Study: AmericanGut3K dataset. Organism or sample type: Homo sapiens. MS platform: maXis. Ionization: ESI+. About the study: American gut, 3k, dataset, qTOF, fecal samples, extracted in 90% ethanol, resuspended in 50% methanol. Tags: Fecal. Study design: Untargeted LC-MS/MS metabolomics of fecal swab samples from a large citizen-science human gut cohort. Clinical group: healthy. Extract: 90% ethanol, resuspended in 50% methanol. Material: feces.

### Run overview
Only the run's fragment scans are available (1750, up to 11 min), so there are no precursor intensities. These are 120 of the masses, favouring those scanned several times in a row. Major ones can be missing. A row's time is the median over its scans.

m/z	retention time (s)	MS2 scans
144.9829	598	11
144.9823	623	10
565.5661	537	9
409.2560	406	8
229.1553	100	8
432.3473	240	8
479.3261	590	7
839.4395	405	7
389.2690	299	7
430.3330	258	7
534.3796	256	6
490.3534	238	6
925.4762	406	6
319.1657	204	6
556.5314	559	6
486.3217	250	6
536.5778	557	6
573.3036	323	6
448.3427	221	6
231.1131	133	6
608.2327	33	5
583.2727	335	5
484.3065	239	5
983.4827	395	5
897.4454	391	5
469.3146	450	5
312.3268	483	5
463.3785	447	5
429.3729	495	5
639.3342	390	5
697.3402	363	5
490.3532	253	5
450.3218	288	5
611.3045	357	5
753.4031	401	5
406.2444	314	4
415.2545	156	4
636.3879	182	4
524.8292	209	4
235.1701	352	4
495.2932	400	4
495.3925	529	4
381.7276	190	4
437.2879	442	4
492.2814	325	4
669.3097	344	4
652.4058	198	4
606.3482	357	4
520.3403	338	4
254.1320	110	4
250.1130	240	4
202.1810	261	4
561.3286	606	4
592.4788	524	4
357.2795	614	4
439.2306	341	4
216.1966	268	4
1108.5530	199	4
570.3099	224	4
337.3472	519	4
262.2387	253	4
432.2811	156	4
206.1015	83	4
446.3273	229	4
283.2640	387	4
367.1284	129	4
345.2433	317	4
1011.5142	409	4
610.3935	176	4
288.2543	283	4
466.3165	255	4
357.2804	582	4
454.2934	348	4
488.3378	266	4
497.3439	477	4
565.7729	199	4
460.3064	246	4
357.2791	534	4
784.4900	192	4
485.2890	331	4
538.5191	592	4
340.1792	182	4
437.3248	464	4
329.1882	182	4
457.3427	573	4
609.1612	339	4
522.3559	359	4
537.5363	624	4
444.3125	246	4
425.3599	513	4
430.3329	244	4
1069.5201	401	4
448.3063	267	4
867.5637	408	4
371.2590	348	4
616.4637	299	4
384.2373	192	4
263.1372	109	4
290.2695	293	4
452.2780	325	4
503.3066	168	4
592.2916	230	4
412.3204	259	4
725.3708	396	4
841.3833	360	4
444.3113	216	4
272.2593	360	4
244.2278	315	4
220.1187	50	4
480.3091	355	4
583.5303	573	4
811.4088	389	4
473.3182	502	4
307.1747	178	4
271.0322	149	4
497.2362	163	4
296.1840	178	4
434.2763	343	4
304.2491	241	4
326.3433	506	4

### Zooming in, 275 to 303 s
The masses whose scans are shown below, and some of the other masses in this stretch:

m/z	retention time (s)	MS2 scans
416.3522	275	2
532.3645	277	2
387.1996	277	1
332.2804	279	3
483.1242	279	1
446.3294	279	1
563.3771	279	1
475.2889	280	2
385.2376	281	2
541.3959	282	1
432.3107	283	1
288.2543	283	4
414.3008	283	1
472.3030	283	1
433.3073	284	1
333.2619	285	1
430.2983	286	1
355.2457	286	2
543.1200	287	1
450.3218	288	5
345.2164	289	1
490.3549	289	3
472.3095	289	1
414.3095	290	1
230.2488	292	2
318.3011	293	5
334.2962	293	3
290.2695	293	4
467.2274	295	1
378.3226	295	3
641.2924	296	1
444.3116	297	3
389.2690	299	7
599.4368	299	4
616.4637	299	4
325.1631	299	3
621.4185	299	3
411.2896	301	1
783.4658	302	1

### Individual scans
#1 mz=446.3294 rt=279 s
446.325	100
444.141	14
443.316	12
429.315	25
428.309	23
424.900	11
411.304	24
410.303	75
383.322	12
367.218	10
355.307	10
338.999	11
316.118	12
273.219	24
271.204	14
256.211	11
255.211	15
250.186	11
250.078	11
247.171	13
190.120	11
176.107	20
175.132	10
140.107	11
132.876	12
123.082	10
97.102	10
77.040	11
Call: Tentative composition C27H44NO4+. This scan alone may not settle the call.

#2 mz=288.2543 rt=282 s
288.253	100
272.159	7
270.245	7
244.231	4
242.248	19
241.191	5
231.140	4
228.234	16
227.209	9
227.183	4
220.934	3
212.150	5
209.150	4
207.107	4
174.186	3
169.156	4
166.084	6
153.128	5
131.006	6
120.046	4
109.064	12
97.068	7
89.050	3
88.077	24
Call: Composition C16H34NO3+; not identified further. This scan alone may not settle the call.

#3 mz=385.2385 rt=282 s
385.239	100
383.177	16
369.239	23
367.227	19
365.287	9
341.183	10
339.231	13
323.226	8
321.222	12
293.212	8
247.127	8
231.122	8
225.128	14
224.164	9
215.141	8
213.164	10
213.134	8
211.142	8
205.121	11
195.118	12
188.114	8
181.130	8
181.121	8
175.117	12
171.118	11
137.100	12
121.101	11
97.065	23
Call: Tentative composition C24H33O4+.

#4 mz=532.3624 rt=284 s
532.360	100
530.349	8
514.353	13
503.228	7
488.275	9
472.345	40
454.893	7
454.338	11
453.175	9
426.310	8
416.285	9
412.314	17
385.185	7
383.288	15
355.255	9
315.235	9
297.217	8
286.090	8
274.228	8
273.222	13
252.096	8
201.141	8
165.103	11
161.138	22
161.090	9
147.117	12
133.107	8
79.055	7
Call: Mass differences fit H2O to 514.353. Fragments with one fitting formula: 147.117 C11H15+.

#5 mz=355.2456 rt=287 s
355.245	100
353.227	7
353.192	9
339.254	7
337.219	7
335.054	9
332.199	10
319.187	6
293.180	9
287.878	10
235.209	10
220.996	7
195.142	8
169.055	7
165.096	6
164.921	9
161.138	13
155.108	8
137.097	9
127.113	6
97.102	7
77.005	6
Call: Composition C18H36NaO5+; not identified further. This ion alone may not settle the call.

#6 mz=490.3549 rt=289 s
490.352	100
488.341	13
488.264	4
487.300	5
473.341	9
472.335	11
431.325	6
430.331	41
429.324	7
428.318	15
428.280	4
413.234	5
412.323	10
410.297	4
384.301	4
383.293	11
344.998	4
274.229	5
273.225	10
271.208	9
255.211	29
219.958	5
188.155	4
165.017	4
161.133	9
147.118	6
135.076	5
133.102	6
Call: Ion C29H48NO5+, likely [M+H]+ of C29H47NO5; structure open. This scan alone may not settle the call. (p = 0.87).
Peaks: m/z 490.352 C29H48NO5+ precursor; m/z 430.331 C27H44NO3+ loss of C2H4O2; m/z 428.280 C26H38NO4+; m/z 412.323 C27H42NO2+ loss of C2H6O3; m/z 384.301 C26H40O2+•; m/z 383.293 C26H39O2+; m/z 255.211 C19H27+; m/z 165.017 C8H5O4+; m/z 161.133 C12H17+

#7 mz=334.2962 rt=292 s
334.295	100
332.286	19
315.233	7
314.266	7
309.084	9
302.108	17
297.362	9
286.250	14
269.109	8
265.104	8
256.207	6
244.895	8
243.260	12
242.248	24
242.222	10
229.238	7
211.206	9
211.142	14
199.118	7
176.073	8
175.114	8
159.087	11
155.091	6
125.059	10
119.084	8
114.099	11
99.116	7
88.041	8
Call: Tentative composition C18H40NO4+. This scan alone may not settle the call.

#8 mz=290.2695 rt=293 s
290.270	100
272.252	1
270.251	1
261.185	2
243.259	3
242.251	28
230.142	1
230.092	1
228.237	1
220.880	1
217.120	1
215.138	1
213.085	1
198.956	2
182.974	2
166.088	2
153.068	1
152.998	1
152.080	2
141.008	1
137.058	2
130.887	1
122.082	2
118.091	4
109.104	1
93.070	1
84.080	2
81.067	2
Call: Composition C16H36NO3+; not identified further. This scan alone may not settle the call.

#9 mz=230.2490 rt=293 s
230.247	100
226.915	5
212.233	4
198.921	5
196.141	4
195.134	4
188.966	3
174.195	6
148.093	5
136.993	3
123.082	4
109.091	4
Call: Tentative composition C14H32NO+. This scan alone may not settle the call.

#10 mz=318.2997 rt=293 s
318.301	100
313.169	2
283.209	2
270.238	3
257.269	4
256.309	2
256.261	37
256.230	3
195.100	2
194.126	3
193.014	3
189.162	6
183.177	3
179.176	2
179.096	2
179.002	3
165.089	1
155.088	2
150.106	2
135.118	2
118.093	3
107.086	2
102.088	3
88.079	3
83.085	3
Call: Tentative composition C18H40NO3+. This scan alone may not settle the call.

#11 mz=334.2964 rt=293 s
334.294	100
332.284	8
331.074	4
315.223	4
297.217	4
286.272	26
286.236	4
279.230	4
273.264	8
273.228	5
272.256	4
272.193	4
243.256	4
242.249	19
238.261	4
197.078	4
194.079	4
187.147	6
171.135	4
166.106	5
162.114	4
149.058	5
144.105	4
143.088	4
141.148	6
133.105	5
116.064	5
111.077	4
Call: Tentative composition C18H40NO4+. This scan alone may not settle the call.

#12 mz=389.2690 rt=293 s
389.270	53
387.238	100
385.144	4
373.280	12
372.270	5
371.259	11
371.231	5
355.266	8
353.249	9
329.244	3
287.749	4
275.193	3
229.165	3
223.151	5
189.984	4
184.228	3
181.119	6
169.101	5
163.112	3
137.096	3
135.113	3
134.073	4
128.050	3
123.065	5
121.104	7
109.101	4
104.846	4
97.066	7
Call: Tentative composition C24H37O4+. Some main peaks are unassigned, so the spectrum may be mixed.

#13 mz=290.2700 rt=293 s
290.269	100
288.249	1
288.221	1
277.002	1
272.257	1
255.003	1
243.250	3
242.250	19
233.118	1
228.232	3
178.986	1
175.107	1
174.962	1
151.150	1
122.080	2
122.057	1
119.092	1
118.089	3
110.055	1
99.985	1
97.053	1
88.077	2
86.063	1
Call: Composition C16H36NO3+; not identified further. This scan alone may not settle the call.

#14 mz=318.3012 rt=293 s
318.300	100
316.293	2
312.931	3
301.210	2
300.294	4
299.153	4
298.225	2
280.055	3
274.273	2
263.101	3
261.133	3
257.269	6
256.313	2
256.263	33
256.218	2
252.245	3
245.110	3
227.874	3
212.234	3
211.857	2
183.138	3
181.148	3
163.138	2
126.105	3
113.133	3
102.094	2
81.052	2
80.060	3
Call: Tentative composition C18H40NO3+. (p = 0.86). Likely class: Organonitrogen compounds.
Peaks: m/z 274.273 C16H36NO2+ loss of C2H4O; m/z 256.263 C16H34NO+ loss of C2H6O2; m/z 113.133 C8H17+

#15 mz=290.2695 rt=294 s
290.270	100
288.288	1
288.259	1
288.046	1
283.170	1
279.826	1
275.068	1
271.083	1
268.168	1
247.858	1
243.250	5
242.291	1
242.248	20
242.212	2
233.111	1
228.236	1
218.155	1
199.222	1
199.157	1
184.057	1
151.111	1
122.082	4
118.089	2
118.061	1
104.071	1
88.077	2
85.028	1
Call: Composition C16H36NO3+; not identified further. This scan alone may not settle the call. (p = 0.95).
Peaks: m/z 290.270 C16H36NO3+ precursor; m/z 242.248 C15H32NO+ loss of CH4O2; m/z 242.212 C14H28NO2+; m/z 151.111 C10H15O+; m/z 122.082 C4H12NO3+

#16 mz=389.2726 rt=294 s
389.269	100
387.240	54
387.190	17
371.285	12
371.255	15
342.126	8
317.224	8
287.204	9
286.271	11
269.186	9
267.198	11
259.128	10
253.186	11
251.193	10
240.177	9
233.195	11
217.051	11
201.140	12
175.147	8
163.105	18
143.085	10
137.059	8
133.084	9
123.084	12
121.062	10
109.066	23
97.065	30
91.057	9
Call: Fragments with one fitting formula: 143.085 C11H11+, 97.065 C6H9O+.

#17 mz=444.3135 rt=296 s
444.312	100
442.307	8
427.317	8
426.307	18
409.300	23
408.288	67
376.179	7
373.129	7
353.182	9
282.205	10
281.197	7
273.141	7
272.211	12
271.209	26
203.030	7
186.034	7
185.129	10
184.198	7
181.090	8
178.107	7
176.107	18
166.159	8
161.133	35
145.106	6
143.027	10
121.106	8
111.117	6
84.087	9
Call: Tentative composition C24H46NO4S+.

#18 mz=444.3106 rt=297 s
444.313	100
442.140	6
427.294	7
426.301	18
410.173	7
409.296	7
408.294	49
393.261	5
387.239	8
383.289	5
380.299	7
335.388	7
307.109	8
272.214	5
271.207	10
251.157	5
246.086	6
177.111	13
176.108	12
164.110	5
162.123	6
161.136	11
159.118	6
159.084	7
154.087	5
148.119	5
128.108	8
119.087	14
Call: Mass differences fit H2O to 426.301. Fragments with one fitting formula: 162.123 C6H16N3O2+.

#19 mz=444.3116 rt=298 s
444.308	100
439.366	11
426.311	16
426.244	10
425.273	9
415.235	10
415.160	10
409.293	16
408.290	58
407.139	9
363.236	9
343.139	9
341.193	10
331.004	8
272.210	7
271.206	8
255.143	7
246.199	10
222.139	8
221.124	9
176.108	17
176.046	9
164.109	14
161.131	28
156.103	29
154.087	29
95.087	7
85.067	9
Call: Tentative composition C27H42NO4+.

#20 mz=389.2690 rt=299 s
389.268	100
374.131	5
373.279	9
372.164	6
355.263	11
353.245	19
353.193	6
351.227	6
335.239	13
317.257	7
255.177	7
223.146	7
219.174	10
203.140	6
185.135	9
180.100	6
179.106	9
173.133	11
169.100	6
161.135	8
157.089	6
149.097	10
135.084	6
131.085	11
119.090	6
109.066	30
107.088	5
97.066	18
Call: Composition C24H37O4+; not identified further.

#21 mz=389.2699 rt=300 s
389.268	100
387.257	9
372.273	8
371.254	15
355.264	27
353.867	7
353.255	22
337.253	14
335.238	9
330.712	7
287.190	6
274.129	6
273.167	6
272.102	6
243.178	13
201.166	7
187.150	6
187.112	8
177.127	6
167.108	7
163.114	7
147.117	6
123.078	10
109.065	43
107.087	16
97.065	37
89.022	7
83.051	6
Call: Tentative composition C24H37O4+.

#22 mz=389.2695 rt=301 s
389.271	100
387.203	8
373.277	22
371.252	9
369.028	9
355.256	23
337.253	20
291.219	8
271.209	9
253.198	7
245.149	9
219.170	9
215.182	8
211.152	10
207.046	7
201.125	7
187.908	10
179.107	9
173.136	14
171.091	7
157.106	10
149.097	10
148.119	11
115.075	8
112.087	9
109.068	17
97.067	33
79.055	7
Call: Fragments with one fitting formula: 171.091 C11H11N2+, 79.055 C6H7+.

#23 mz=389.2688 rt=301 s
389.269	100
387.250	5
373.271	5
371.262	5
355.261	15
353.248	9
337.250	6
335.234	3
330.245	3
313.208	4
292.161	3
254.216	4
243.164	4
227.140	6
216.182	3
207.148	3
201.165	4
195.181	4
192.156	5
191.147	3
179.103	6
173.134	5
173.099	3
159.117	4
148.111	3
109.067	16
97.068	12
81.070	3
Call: Tentative composition C24H37O4+.

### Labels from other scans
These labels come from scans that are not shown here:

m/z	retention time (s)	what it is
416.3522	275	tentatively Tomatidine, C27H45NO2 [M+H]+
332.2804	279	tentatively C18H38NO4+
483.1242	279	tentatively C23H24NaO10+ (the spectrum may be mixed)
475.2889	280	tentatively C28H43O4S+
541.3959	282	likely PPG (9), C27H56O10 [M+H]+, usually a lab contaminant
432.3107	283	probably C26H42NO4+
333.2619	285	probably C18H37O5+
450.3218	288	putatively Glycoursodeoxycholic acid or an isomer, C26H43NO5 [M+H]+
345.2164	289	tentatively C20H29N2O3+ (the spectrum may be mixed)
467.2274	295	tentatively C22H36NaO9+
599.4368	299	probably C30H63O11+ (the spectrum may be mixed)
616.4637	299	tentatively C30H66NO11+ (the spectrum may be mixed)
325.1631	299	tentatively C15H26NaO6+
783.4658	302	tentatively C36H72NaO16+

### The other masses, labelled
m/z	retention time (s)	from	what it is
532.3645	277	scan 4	no label
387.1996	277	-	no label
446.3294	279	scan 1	tentatively C27H44NO4+
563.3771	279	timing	probably [M+Na]+ of the molecule that gives 541.3959 (likely PPG (9)), usually a lab contaminant
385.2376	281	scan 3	tentatively C24H33O4+
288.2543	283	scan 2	probably C16H34NO3+
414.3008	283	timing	probably [M+H-2H2O]+ of the molecule that gives 450.3218 (putatively Glycoursodeoxycholic acid or an isomer)
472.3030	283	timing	probably [M+Na]+ of the molecule that gives 450.3218 (putatively Glycoursodeoxycholic acid or an isomer)
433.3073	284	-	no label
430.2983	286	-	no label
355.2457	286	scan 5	probably C18H36NaO5+
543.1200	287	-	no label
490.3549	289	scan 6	probably C29H47NO5 [M+H]+
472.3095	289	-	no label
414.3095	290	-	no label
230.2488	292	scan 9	tentatively C14H32NO+
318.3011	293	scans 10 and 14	tentatively C18H40NO3+
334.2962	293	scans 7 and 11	tentatively C18H40NO4+
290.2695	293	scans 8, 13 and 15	probably C16H36NO3+
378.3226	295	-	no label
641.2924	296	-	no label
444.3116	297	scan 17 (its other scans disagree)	tentatively C24H46NO4S+
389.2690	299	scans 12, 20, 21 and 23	tentatively C24H37O4+ (the spectrum may be mixed)
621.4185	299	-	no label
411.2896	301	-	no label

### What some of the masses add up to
- At 282 s, 2 masses probably come from one molecule, likely PPG (9) (C27H56O10), usually a lab contaminant: 541.3959 [M+H]+ and 563.3771 [M+Na]+.
- At 288 s, 3 masses probably come from one molecule, putatively Glycoursodeoxycholic acid or an isomer (C26H43NO5): 450.3218 [M+H]+, 472.3030 [M+Na]+ and 414.3008 [M+H-2H2O]+.